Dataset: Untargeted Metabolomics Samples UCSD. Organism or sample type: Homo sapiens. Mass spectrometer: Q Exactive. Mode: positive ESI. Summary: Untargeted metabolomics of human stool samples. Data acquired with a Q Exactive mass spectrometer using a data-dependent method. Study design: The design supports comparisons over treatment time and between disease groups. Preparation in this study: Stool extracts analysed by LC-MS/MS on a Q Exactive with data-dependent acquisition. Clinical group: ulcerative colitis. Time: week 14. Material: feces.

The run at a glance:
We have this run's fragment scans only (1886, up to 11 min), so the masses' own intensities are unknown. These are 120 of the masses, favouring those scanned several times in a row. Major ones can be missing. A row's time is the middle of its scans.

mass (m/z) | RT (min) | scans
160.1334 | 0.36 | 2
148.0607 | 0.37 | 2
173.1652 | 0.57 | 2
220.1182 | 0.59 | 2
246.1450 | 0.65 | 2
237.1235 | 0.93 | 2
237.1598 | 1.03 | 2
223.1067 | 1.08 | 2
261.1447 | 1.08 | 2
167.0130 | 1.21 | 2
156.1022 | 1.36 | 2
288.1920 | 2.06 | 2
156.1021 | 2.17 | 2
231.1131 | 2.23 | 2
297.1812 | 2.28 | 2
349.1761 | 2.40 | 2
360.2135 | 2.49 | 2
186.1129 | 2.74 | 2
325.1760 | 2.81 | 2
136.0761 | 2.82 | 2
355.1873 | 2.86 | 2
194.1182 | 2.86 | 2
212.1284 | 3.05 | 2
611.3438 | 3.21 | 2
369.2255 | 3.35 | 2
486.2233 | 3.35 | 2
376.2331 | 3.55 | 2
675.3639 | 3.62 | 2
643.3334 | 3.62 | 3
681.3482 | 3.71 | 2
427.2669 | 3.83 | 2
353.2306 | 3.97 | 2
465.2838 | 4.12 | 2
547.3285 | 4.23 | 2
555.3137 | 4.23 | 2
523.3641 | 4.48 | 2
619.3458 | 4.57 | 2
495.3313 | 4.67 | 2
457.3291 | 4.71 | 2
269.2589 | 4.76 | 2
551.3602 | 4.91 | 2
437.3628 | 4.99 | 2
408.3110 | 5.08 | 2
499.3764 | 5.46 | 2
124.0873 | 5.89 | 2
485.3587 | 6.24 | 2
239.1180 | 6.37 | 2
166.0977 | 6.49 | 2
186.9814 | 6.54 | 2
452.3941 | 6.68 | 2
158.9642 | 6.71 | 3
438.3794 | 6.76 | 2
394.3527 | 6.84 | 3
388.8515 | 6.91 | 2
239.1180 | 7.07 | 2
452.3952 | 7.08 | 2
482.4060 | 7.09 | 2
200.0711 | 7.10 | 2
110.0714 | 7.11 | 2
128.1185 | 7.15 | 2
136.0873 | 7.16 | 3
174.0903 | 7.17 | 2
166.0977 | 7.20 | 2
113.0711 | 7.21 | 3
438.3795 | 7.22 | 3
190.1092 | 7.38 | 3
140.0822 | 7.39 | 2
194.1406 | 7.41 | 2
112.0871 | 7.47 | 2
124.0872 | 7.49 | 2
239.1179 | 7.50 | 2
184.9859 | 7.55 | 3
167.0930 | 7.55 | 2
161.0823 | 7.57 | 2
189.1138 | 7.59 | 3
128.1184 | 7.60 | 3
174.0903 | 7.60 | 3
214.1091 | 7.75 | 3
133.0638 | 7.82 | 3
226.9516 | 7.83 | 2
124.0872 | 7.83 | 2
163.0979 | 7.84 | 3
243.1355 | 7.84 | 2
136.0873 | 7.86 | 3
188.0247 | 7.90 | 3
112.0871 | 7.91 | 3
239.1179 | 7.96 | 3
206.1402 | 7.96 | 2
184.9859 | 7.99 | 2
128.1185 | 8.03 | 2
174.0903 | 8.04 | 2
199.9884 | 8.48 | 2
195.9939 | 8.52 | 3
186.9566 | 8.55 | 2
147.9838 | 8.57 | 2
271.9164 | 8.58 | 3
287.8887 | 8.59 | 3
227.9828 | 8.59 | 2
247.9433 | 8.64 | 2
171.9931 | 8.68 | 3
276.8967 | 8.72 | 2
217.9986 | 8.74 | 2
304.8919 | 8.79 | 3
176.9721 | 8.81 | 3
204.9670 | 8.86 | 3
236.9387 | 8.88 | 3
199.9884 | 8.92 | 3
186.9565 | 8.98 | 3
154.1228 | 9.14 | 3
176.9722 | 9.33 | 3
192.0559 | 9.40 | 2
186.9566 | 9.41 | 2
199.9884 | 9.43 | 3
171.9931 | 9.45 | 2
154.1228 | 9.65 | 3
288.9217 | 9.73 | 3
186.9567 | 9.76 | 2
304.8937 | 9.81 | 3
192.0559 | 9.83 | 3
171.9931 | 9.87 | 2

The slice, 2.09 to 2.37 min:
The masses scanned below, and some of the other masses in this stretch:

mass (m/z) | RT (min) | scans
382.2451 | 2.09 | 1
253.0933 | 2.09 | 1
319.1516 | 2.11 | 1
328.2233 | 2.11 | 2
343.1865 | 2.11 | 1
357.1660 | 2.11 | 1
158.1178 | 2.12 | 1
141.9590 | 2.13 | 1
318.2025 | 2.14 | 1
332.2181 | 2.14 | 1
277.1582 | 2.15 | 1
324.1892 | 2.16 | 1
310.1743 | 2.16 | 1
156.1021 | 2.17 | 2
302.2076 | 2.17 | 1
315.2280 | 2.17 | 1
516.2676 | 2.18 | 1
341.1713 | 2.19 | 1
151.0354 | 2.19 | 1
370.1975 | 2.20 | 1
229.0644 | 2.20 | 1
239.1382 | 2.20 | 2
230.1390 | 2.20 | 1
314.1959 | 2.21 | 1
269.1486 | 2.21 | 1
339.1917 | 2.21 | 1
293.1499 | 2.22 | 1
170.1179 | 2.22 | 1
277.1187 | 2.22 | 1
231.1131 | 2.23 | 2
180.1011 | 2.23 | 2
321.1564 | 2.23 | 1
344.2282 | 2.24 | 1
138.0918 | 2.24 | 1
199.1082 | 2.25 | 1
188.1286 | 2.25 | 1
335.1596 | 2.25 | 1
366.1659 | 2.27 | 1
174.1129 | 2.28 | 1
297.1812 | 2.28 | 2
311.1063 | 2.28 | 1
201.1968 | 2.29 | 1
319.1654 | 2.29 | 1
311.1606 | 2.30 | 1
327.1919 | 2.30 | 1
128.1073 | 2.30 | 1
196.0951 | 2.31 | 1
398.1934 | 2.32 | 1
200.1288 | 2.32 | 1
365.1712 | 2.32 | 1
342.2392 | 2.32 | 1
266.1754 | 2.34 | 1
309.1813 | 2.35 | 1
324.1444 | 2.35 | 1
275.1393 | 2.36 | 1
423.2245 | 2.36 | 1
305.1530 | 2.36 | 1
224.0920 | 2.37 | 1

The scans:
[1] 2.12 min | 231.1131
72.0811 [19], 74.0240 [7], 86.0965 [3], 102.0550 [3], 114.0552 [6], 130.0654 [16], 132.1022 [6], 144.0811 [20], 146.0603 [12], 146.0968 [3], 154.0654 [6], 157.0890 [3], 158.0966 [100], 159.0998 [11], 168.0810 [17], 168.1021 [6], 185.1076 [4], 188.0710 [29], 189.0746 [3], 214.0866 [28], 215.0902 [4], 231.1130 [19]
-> [M+H]+ of Tetrahydroharman-3-carboxylic acid (C13H14N2O2); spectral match. c1cccc2c3c([nH]c12)C(C)NC(C(=O)O)C3. (Harmala alkaloids).
Fragment ions: 231.1130 C13H15N2O2+ (precursor); 214.0866 C13H12NO2+ (loss of NH3); 188.0710 C11H10NO2+ (loss of C2H5N); 185.1076 C12H13N2+ (loss of CH2O2); 168.0810 C12H10N+ (loss of CH5NO2); 158.0966 C11H12N+ (loss of C2H3NO2); 154.0654 C11H8N+ (loss of C2H7NO2); 146.0603 C9H8NO+ (loss of C4H7NO); 144.0811 C10H10N+ (loss of C3H5NO2); 130.0654 C9H8N+ indolylmethyl (quinolinium); 102.0550 C4H8NO2+; 74.0240 C2H4NO2+

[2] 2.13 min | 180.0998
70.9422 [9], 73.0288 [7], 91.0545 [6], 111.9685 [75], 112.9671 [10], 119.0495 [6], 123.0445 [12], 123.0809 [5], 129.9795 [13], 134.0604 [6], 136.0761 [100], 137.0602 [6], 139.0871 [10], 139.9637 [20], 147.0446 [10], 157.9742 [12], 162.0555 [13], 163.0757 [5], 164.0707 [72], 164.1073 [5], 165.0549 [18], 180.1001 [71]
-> Composition C8H15NNaO2+; not identified further. This ion alone may not settle the call. Much of the strong signal is not assigned to this ion.

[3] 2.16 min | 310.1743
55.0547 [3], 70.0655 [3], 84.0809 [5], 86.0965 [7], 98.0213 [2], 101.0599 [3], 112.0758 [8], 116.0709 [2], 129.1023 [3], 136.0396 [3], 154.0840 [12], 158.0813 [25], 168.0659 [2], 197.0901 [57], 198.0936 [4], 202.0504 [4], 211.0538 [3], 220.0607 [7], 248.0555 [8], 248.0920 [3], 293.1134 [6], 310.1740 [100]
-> Ion C13H25N3NaO4+, likely [M+Na]+ of C13H25N3O4; structure open.
Fragment ions: 310.1740 C13H25N3NaO4+ (precursor); 197.0901 C7H14N2NaO3+; 158.0813 C7H12NO3+; 154.0840 C6H13NNaO2+; 136.0396 C7H6NO2+; 129.1023 C6H13N2O+; 116.0709 C5H10NO2+; 112.0758 C6H10NO+; 101.0599 C5H9O2+; 98.0213 C2H5NNaO2+; 86.0965 C5H12N+; 84.0809 C5H10N+; 70.0655 C4H8N+; 55.0547 C4H7+

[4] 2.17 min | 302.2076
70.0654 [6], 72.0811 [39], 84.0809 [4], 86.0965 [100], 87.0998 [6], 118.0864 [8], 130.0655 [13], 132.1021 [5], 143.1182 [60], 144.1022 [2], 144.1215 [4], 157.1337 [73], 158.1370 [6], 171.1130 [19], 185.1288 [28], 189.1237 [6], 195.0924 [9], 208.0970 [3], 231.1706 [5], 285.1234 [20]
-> Ion C14H28N3O4+, likely [M+H]+ of C14H27N3O4; structure open.
Fragment ions: 231.1706 C11H23N2O3+ (loss of C3H5NO); 189.1237 C8H17N2O3+; 185.1288 C9H17N2O2+; 171.1130 C8H15N2O2+; 157.1337 C8H17N2O+; 143.1182 C7H15N2O+; 132.1021 C6H14NO2+; 130.0655 C9H8N+; 118.0864 C5H12NO2+; 86.0965 C5H12N+; 84.0809 C5H10N+; 72.0811 C4H10N+; 70.0654 C4H8N+

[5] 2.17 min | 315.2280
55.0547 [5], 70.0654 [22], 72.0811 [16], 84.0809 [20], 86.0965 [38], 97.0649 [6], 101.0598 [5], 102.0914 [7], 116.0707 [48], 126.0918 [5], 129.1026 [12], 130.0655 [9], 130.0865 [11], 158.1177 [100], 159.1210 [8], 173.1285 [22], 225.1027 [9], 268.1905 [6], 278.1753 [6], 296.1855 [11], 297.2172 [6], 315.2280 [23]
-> Composition C16H31N2O4+; not identified further.
Fragment ions: 315.2280 C16H31N2O4+ (precursor); 297.2172 C16H29N2O3+ (loss of H2O); 268.1905 C15H26NO3+ (loss of CH5NO); 173.1285 C8H17N2O2+; 158.1177 C8H16NO2+; 130.0865 C6H12NO2+; 130.0655 C9H8N+; 129.1026 C6H13N2O+; 126.0918 C7H12NO+; 116.0707 C5H10NO2+; 102.0914 C5H12NO+; 101.0598 C5H9O2+; 97.0649 C6H9O+; 86.0965 C5H12N+; 84.0809 C5H10N+; 72.0811 C4H10N+; 70.0654 C4H8N+; 55.0547 C4H7+

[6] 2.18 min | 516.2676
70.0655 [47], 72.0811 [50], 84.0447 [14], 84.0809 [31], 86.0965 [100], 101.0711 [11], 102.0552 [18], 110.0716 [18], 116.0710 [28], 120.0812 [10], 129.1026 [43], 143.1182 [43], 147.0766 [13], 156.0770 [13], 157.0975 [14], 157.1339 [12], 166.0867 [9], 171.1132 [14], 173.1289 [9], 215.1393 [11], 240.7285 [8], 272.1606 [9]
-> Fragments with one fitting formula: 173.1289 C8H17N2O2+, 171.1132 C8H15N2O2+, 166.0867 C9H12NO2+, 157.1339 C8H17N2O+, 157.0975 C7H13N2O2+, 156.0770 C6H10N3O2+, 147.0766 C5H11N2O3+, 143.1182 C7H15N2O+, 129.1026 C6H13N2O+, 120.0812 C8H10N+, 116.0710 C5H10NO2+, 110.0716 C5H8N3+, 102.0552 C4H8NO2+, 101.0711 C4H9N2O+, 86.0965 C5H12N+, 84.0809 C5H10N+, 84.0447 C4H6NO+, 72.0811 C4H10N+, 70.0655 C4H8N+. Formula: undetermined. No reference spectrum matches.

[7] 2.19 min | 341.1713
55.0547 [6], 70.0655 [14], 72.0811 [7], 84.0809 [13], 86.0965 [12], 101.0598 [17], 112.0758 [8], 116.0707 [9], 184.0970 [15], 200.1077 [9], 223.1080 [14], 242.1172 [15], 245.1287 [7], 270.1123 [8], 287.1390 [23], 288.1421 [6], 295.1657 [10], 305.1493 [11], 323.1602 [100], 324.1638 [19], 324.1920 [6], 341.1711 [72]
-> Ion C16H25N2O6+, likely [M+H]+ of C16H24N2O6; structure open.
Chance of each structure for C16H24N2O6 [M+H]+: Miridesap, O=C(O)C1CCCN1C(=O)CCCCC(=O)N1CCCC1C(=O)O 17%; none of these 83%
Fragment ions: 341.1711 C16H25N2O6+ (precursor); 323.1602 C16H23N2O5+ (loss of H2O); 305.1493 C16H21N2O4+ (loss of 2 H2O); 295.1657 C15H23N2O4+ (loss of CH2O2); 287.1390 C16H19N2O3+ (loss of 3 H2O); 270.1123 C16H16NO3+; 245.1287 C14H17N2O2+; 242.1172 C15H16NO2+; 223.1080 C11H15N2O3+; 200.1077 C13H14NO+; 184.0970 C9H14NO3+; 116.0707 C5H10NO2+; 112.0758 C6H10NO+; 101.0598 C5H9O2+; 86.0965 C5H12N+; 84.0809 C5H10N+; 72.0811 C4H10N+; 70.0655 C4H8N+; 55.0547 C4H7+

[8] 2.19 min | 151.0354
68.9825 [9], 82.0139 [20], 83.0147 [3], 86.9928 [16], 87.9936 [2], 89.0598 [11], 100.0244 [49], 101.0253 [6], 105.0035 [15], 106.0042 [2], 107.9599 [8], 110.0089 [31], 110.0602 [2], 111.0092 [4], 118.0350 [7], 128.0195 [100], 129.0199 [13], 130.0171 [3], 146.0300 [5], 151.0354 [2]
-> Likely magnesium adduct ion: MgC5H7N2O2+.

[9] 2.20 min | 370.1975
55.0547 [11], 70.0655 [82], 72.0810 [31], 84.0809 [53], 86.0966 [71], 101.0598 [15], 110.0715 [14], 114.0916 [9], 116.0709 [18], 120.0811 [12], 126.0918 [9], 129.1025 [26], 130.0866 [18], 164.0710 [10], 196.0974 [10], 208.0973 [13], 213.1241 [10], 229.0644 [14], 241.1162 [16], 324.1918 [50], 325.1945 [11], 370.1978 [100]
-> Best ion formula, uncertain: C17H28N3O6+. This ion alone may not settle the call.
Fragment ions: 370.1978 C17H28N3O6+ (precursor); 324.1918 C16H26N3O4+ (loss of CH2O2); 213.1241 C10H17N2O3+; 208.0973 C11H14NO3+; 196.0974 C10H14NO3+; 164.0710 C9H10NO2+; 130.0866 C6H12NO2+; 129.1025 C6H13N2O+; 126.0918 C7H12NO+; 120.0811 C8H10N+; 116.0709 C5H10NO2+; 114.0916 C6H12NO+; 110.0715 C5H8N3+; 101.0598 C5H9O2+; 86.0966 C5H12N+; 84.0809 C5H10N+; 72.0810 C4H10N+; 70.0655 C4H8N+; 55.0547 C4H7+

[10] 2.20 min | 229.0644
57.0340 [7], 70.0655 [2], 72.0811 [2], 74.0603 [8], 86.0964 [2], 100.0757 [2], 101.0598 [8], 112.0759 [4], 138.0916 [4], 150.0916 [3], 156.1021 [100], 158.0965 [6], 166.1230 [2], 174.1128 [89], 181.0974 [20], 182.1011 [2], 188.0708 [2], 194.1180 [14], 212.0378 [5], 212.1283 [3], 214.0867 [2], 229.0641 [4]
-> Composition C9H13N2O3S+; not identified further. This scan alone may not settle the call. Much of the strong signal is not assigned to this ion.

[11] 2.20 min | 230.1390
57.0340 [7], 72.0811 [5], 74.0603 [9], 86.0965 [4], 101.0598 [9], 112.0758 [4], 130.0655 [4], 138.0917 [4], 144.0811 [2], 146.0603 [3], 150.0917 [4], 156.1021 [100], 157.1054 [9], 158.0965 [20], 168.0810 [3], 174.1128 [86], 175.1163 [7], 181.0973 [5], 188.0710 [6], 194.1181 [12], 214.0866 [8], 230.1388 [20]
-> Ion C11H20NO4+, likely [M+H]+ of C11H19NO4; structure open.
Fragment ions: 230.1388 C11H20NO4+ (precursor); 194.1181 C11H16NO2+ (loss of 2 H2O); 174.1128 C8H16NO3+ (loss of C3H4O); 158.0965 C11H12N+; 156.1021 C8H14NO2+ (loss of C3H6O2); 112.0758 C6H10NO+; 101.0598 C5H9O2+; 74.0603 C3H8NO+; 72.0811 C4H10N+; 57.0340 C3H5O+

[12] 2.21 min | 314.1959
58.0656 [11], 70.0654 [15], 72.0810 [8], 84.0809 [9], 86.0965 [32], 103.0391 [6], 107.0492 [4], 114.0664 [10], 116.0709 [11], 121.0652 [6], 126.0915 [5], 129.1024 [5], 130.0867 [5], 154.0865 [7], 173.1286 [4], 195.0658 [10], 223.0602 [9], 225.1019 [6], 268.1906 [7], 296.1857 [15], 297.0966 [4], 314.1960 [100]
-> Best ion formula, uncertain: C16H28NO5+.
Fragment ions: 314.1960 C16H28NO5+ (precursor); 296.1857 C16H26NO4+ (loss of H2O); 268.1906 C15H26NO3+ (loss of CH2O2); 154.0865 C8H12NO2+; 130.0867 C6H12NO2+; 126.0915 C7H12NO+; 121.0652 C8H9O+; 116.0709 C5H10NO2+; 107.0492 C7H7O+; 103.0391 C4H7O3+; 86.0965 C5H12N+; 84.0809 C5H10N+; 72.0810 C4H10N+; 70.0654 C4H8N+; 58.0656 C3H8N+

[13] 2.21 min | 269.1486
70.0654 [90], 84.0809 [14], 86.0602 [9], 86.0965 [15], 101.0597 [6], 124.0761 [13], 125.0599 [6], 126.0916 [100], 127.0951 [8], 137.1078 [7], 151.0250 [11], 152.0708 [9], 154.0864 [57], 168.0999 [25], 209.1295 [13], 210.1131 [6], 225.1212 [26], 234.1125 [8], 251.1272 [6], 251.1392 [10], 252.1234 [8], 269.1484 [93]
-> Precursor loses H2O to 251.1392. Fragments with one fitting formula: 154.0864 C8H12NO2+, 152.0708 C8H10NO2+, 137.1078 C8H13N2+, 126.0916 C7H12NO+, 125.0599 C7H9O2+, 124.0761 C7H10NO+, 101.0597 C5H9O2+, 86.0965 C5H12N+, 86.0602 C4H8NO+, 84.0809 C5H10N+, 70.0654 C4H8N+. Formula: undetermined. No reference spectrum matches.

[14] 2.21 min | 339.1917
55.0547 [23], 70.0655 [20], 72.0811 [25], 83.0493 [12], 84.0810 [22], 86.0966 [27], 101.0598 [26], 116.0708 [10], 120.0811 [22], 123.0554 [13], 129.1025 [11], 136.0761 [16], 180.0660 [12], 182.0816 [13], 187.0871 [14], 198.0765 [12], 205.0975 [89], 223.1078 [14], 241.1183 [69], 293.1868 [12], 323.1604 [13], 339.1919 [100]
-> Best ion formula, uncertain: C17H27N2O5+.
Fragment ions: 339.1919 C17H27N2O5+ (precursor); 323.1604 C16H23N2O5+ (loss of CH4); 293.1868 C16H25N2O3+ (loss of CH2O2); 241.1183 C11H17N2O4+ (loss of C6H10O); 223.1078 C11H15N2O3+; 205.0975 C11H13N2O2+; 198.0765 C9H12NO4+; 182.0816 C9H12NO3+; 180.0660 C9H10NO3+; 136.0761 C8H10NO+; 129.1025 C6H13N2O+; 123.0554 C6H7N2O+; 120.0811 C8H10N+; 116.0708 C5H10NO2+; 101.0598 C5H9O2+; 86.0966 C5H12N+; 84.0810 C5H10N+; 83.0493 C5H7O+; 72.0811 C4H10N+; 70.0655 C4H8N+; 55.0547 C4H7+

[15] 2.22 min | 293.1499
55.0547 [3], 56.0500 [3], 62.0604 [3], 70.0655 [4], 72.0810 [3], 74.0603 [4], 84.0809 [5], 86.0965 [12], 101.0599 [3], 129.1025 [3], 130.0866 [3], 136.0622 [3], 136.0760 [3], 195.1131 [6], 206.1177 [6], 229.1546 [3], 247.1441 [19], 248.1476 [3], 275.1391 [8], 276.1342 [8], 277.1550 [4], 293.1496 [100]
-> Composition C15H21N2O4+; not identified further. Likely class: Carboxylic acids and derivatives.
Fragment ions: 293.1496 C15H21N2O4+ (precursor); 275.1391 C15H19N2O3+ (loss of H2O); 247.1441 C14H19N2O2+ (loss of CH2O2); 206.1177 C12H16NO2+ (loss of C3H5NO2); 195.1131 C10H15N2O2+ (loss of C5H6O2); 136.0760 C8H10NO+; 130.0866 C6H12NO2+; 129.1025 C6H13N2O+; 101.0599 C5H9O2+; 86.0965 C5H12N+; 84.0809 C5H10N+; 74.0603 C3H8NO+; 72.0810 C4H10N+; 70.0655 C4H8N+; 62.0604 C2H8NO+; 56.0500 C3H6N+; 55.0547 C4H7+

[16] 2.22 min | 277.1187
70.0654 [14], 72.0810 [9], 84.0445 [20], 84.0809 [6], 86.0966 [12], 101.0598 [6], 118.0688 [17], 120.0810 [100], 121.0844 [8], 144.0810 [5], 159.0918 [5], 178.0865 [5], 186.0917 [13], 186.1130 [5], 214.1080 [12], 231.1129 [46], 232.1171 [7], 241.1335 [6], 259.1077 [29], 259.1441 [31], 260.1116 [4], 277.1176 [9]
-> [M+H]+ of C14H16N2O4; a weak lead is 3-(5-benzyl-3,6-dioxopiperazin-2-yl)propanoic acid, O=C(O)CCC1NC(=O)C(Cc2ccccc2)NC1=O or something close to it. Likely class: Carboxylic acids and derivatives.
Fragment ions: 277.1176 C14H17N2O4+ (precursor); 259.1077 C14H15N2O3+ (loss of H2O); 231.1129 C13H15N2O2+ (loss of CH2O2); 186.0917 C12H12NO+ (loss of C2H5NO3); 178.0865 C10H12NO2+ (loss of C4H5NO2); 159.0918 C10H11N2+; 144.0810 C10H10N+; 120.0810 C8H10N+; 101.0598 C5H9O2+; 86.0966 C5H12N+; 84.0809 C5H10N+; 84.0445 C4H6NO+; 72.0810 C4H10N+; 70.0654 C4H8N+

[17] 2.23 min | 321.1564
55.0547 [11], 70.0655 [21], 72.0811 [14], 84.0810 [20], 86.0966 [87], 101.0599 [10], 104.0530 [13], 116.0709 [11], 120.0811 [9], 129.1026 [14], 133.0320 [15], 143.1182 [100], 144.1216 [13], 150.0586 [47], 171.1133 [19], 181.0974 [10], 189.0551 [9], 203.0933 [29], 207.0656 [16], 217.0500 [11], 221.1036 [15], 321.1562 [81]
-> Fragments with one fitting formula: 171.1133 C8H15N2O2+, 143.1182 C7H15N2O+, 129.1026 C6H13N2O+, 120.0811 C8H10N+, 116.0709 C5H10NO2+, 101.0599 C5H9O2+, 86.0966 C5H12N+, 84.0810 C5H10N+, 72.0811 C4H10N+, 70.0655 C4H8N+, 55.0547 C4H7+. Formula: undetermined. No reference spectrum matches.

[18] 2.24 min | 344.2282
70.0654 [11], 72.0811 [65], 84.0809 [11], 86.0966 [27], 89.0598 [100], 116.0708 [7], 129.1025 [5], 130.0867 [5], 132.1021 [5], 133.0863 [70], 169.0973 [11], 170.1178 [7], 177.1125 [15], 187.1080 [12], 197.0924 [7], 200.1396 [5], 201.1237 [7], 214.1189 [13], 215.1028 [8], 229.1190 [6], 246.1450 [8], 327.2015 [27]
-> Composition C14H34NO8+; not identified further. Likely class: Organooxygen compounds.
Fragment ions: 327.2015 C14H31O8+ (loss of NH3); 177.1125 C8H17O4+; 170.1178 C9H16NO2+; 133.0863 C6H13O3+; 89.0598 C4H9O2+

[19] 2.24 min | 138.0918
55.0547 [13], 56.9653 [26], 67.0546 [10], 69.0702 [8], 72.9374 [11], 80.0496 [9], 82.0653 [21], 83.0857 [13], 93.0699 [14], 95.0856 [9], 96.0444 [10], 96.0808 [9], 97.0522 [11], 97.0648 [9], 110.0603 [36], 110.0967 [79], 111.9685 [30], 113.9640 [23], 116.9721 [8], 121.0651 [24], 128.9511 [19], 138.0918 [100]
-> Best ion formula, uncertain: C8H12NO+.
Fragment ions: 138.0918 C8H12NO+ (precursor); 121.0651 C8H9O+ (loss of NH3); 110.0967 C7H12N+ (loss of CO); 110.0603 C6H8NO+ (loss of C2H4); 97.0648 C6H9O+ (loss of C2H3N); 96.0808 C6H10N+ (loss of C2H2O); 96.0444 C5H6NO+ (loss of C3H6); 95.0856 C7H11+ (loss of HNCO); 93.0699 C7H9+ (loss of CH3NO); 83.0857 C6H11+ (loss of C2HNO); 82.0653 C5H8N+ (loss of C3H4O); 80.0496 C5H6N+ (loss of C3H6O); 69.0702 C5H9+ (loss of C3H3NO); 67.0546 C5H7+ (loss of C3H5NO); 55.0547 C4H7+ (loss of C4H5NO)

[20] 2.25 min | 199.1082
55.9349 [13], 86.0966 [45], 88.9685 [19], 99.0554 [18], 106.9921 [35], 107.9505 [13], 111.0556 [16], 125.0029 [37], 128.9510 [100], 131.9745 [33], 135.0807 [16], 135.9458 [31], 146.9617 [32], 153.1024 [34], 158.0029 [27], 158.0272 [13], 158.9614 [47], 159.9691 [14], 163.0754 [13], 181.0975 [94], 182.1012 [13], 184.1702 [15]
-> Best ion formula, uncertain: C9H15N2O3+. This ion alone may not settle the call. Much of the strong signal is not assigned to this ion.

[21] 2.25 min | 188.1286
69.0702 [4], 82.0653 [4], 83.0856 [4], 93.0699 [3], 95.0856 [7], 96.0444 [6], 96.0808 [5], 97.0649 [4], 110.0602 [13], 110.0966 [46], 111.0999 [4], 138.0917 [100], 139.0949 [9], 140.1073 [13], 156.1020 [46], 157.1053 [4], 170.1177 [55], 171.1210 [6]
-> Ion C9H18NO3+, likely [M+H]+ of C9H17NO3; structure open.
Fragment ions: 170.1177 C9H16NO2+ (loss of H2O); 156.1020 C8H14NO2+ (loss of CH4O); 140.1073 C8H14NO+ (loss of CH4O2); 138.0917 C8H12NO+; 110.0966 C7H12N+ (loss of C2H6O3); 110.0602 C6H8NO+; 96.0808 C6H10N+ (loss of C3H8O3); 96.0444 C5H6NO+; 95.0856 C7H11+ (loss of C2H7NO3); 83.0856 C6H11+; 69.0702 C5H9+

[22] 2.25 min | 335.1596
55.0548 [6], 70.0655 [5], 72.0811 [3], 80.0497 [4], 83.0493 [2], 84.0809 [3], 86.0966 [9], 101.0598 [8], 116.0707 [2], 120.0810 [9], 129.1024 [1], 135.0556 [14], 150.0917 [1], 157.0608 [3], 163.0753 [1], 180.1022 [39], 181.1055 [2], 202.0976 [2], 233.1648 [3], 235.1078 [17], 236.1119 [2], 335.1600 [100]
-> Ranked ion formulas (unconfirmed): C17H23N2O5+, score 0.65. Assuming C17H23N2O5+: assigned ions: 235.1078 C12H15N2O3+, 233.1648 C14H21N2O+, 180.1022 C10H14NO2+, 157.0608 C6H9N2O3+, 135.0556 C7H7N2O+, 120.0810 C8H10N+, 116.0707 C5H10NO2+, 101.0598 C5H9O2+, 86.0966 C5H12N+, 84.0809 C5H10N+, 83.0493 C5H7O+, 80.0497 C5H6N+, 72.0811 C4H10N+, 70.0655 C4H8N+, 55.0548 C4H7+. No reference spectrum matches.

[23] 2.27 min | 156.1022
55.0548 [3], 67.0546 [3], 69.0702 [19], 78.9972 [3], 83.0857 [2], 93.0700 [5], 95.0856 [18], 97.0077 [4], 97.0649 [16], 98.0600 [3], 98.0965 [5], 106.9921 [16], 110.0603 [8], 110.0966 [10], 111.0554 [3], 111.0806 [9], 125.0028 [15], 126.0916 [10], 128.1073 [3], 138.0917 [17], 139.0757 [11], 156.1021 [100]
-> Composition C8H14NO2+; not identified further.
Fragment ions: 156.1021 C8H14NO2+ (precursor); 139.0757 C8H11O2+ (loss of NH3); 138.0917 C8H12NO+ (loss of H2O); 128.1073 C7H14NO+ (loss of CO); 126.0916 C7H12NO+ (loss of CH2O); 111.0806 C7H11O+ (loss of CH3NO); 110.0966 C7H12N+ (loss of CH2O2); 110.0603 C6H8NO+ (loss of C2H6O); 98.0965 C6H12N+ (loss of C2H2O2); 98.0600 C5H8NO+ (loss of C3H6O); 97.0649 C6H9O+ (loss of C2H5NO); 95.0856 C7H11+ (loss of CH3NO2); 93.0700 C7H9+ (loss of CH5NO2); 83.0857 C6H11+ (loss of C2H3NO2); 69.0702 C5H9+ (loss of C3H5NO2); 67.0546 C5H7+ (loss of C3H7NO2); 55.0548 C4H7+

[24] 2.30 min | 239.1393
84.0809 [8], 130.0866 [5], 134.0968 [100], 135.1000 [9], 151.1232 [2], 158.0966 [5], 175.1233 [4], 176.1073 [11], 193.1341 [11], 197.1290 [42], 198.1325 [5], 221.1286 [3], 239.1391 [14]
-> Ion C12H19N2O3+, likely [M+H]+ of C12H18N2O3; structure open. Likely class: Carboxylic acids and derivatives.
Chance of each structure for C12H18N2O3 [M+H]+: CC(=O)NC(CCCCn1cccc1)C(=O)O (in silico) 13%; CC(=O)c1cccn1CCCCC(N)C(=O)O (in silico) 6%; none of these 81%
Fragment ions: 239.1391 C12H19N2O3+ (precursor); 197.1290 C10H17N2O2+ (loss of C2H2O); 193.1341 C11H17N2O+ (loss of CH2O2); 176.1073 C11H14NO+ (loss of CH5NO2); 158.0966 C11H12N+; 134.0968 C9H12N+; 130.0866 C6H12NO2+; 84.0809 C5H10N+

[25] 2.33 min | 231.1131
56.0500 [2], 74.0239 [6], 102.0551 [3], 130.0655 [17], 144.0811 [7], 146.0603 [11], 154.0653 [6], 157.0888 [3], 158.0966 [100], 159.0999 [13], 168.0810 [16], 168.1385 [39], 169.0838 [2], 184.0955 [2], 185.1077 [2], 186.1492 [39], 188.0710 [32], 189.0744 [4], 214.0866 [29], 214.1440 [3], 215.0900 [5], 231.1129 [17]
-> Likely Tetrahydroharman-3-carboxylic acid, CC1NC(C(=O)O)Cc2c1[nH]c1ccccc21 (C13H14N2O2, [M+H]+). Likely class: Harmala alkaloids.
Chance of each structure for C13H14N2O2 [M+H]+: Tetrahydroharman-3-carboxylic acid, CC1NC(C(=O)O)Cc2c1[nH]c1ccccc21 73%; none of these 27%
Fragment ions: 231.1129 C13H15N2O2+ (precursor); 214.0866 C13H12NO2+ (loss of NH3); 188.0710 C11H10NO2+ (loss of C2H5N); 168.0810 C12H10N+ (loss of CH5NO2); 158.0966 C11H12N+ (loss of C2H3NO2); 154.0653 C11H8N+ (loss of C2H7NO2); 146.0603 C9H8NO+ (loss of C4H7NO); 144.0811 C10H10N+ (loss of C3H5NO2); 130.0655 C9H8N+ indolylmethyl (quinolinium); 74.0239 C2H4NO2+

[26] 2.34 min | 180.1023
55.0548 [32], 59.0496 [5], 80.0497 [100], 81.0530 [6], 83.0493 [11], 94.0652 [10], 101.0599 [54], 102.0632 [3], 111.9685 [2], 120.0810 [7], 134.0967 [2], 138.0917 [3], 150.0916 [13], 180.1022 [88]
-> Composition C10H14NO2+; not identified further.
Chance of each structure for C10H14NO2 [M]+: carboxybutylpyridinium, O=C(O)CCCC[n+]1ccccc1 23%; none of these 77%
Fragment ions: 180.1022 C10H14NO2+ (precursor); 150.0916 C9H12NO+ (loss of CH2O); 120.0810 C8H10N+ (loss of C2H4O2); 101.0599 C5H9O2+ (loss of C5H5N); 94.0652 C6H8N+ (loss of C4H6O2); 83.0493 C5H7O+ (loss of C5H7NO); 80.0497 C5H6N+; 59.0496 C3H7O+; 55.0548 C4H7+

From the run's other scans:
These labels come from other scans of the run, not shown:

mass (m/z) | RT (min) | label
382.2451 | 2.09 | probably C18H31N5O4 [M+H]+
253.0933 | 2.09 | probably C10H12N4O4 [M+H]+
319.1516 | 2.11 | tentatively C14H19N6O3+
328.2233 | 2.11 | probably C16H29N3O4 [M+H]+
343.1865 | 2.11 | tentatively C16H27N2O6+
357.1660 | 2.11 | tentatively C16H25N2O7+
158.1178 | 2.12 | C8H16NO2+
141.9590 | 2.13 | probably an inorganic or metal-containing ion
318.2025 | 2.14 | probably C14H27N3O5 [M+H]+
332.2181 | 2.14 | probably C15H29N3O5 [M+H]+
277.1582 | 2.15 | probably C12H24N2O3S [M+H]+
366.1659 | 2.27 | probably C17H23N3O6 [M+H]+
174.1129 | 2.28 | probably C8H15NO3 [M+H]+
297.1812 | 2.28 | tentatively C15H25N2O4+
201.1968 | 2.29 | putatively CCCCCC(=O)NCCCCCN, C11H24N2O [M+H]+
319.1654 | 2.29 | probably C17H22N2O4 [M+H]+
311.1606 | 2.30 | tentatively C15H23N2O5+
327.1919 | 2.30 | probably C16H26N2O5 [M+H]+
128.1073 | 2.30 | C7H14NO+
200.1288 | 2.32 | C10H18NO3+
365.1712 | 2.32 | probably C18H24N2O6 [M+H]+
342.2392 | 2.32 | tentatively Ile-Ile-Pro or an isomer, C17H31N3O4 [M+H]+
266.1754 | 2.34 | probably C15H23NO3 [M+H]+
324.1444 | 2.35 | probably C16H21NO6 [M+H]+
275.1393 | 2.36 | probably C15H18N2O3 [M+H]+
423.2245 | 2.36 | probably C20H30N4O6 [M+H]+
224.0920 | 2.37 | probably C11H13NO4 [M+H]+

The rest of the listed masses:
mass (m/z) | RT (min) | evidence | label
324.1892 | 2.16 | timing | probably [M+Na]+ of the molecule that gives 302.2076 (C14H27N3O4)
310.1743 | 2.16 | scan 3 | probably C13H25N3O4 [M+Na]+
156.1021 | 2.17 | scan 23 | C8H14NO2+
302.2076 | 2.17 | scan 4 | probably C14H27N3O4 [M+H]+
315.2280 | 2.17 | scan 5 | C16H31N2O4+
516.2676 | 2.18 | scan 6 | unassigned
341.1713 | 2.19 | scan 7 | probably C16H24N2O6 [M+H]+
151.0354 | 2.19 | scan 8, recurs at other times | probably a magnesium adduct ion (perhaps background, or a peak's tail)
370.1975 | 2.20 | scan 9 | tentatively C17H28N3O6+
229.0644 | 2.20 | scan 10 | probably C9H13N2O3S+ (the spectrum may be mixed)
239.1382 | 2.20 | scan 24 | probably C12H18N2O3 [M+H]+
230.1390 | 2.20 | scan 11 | probably C11H19NO4 [M+H]+
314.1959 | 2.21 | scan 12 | tentatively C16H28NO5+
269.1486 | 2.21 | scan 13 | unassigned
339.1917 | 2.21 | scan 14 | tentatively C17H27N2O5+
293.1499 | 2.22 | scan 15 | C15H21N2O4+
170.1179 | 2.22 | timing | probably [M+H-H2O]+ of the molecule that gives 188.1286 (C9H17NO3)
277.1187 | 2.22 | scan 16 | tentatively 3-(5-benzyl-3,6-dioxopiperazin-2-yl)propanoic acid or an isomer, C14H16N2O4 [M+H]+
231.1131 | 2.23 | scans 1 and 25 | putatively Tetrahydroharman-3-carboxylic acid, C13H14N2O2 [M+H]+
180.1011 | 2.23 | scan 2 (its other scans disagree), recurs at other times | probably C8H15NNaO2+ (the spectrum may be mixed) (perhaps background, or a peak's tail)
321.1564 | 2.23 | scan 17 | unassigned
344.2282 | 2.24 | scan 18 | C14H34NO8+
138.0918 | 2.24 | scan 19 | tentatively C8H12NO+
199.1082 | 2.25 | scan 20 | tentatively C9H15N2O3+ (the spectrum may be mixed)
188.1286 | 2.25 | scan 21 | probably C9H17NO3 [M+H]+
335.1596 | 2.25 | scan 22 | unassigned
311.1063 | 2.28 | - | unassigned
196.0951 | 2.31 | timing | probably [M+Na]+ of the molecule that gives 174.1129 (C8H15NO3)
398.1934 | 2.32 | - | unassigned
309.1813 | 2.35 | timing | probably [M+H-H2O]+ of the molecule that gives 327.1919 (C16H26N2O5)
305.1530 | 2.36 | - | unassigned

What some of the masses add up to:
- At 2.17 min, 2 masses probably come from one molecule, C14H27N3O4: 302.2076 [M+H]+ and 324.1892 [M+Na]+.
- At 2.25 min, 2 masses probably come from one molecule, C9H17NO3: 188.1286 [M+H]+ and 170.1179 [M+H-H2O]+.
- At 2.28 min, 2 masses probably come from one molecule, C8H15NO3: 174.1129 [M+H]+ and 196.0951 [M+Na]+.
- At 2.30 min, 2 masses probably come from one molecule, C16H26N2O5: 327.1919 [M+H]+ and 309.1813 [M+H-H2O]+.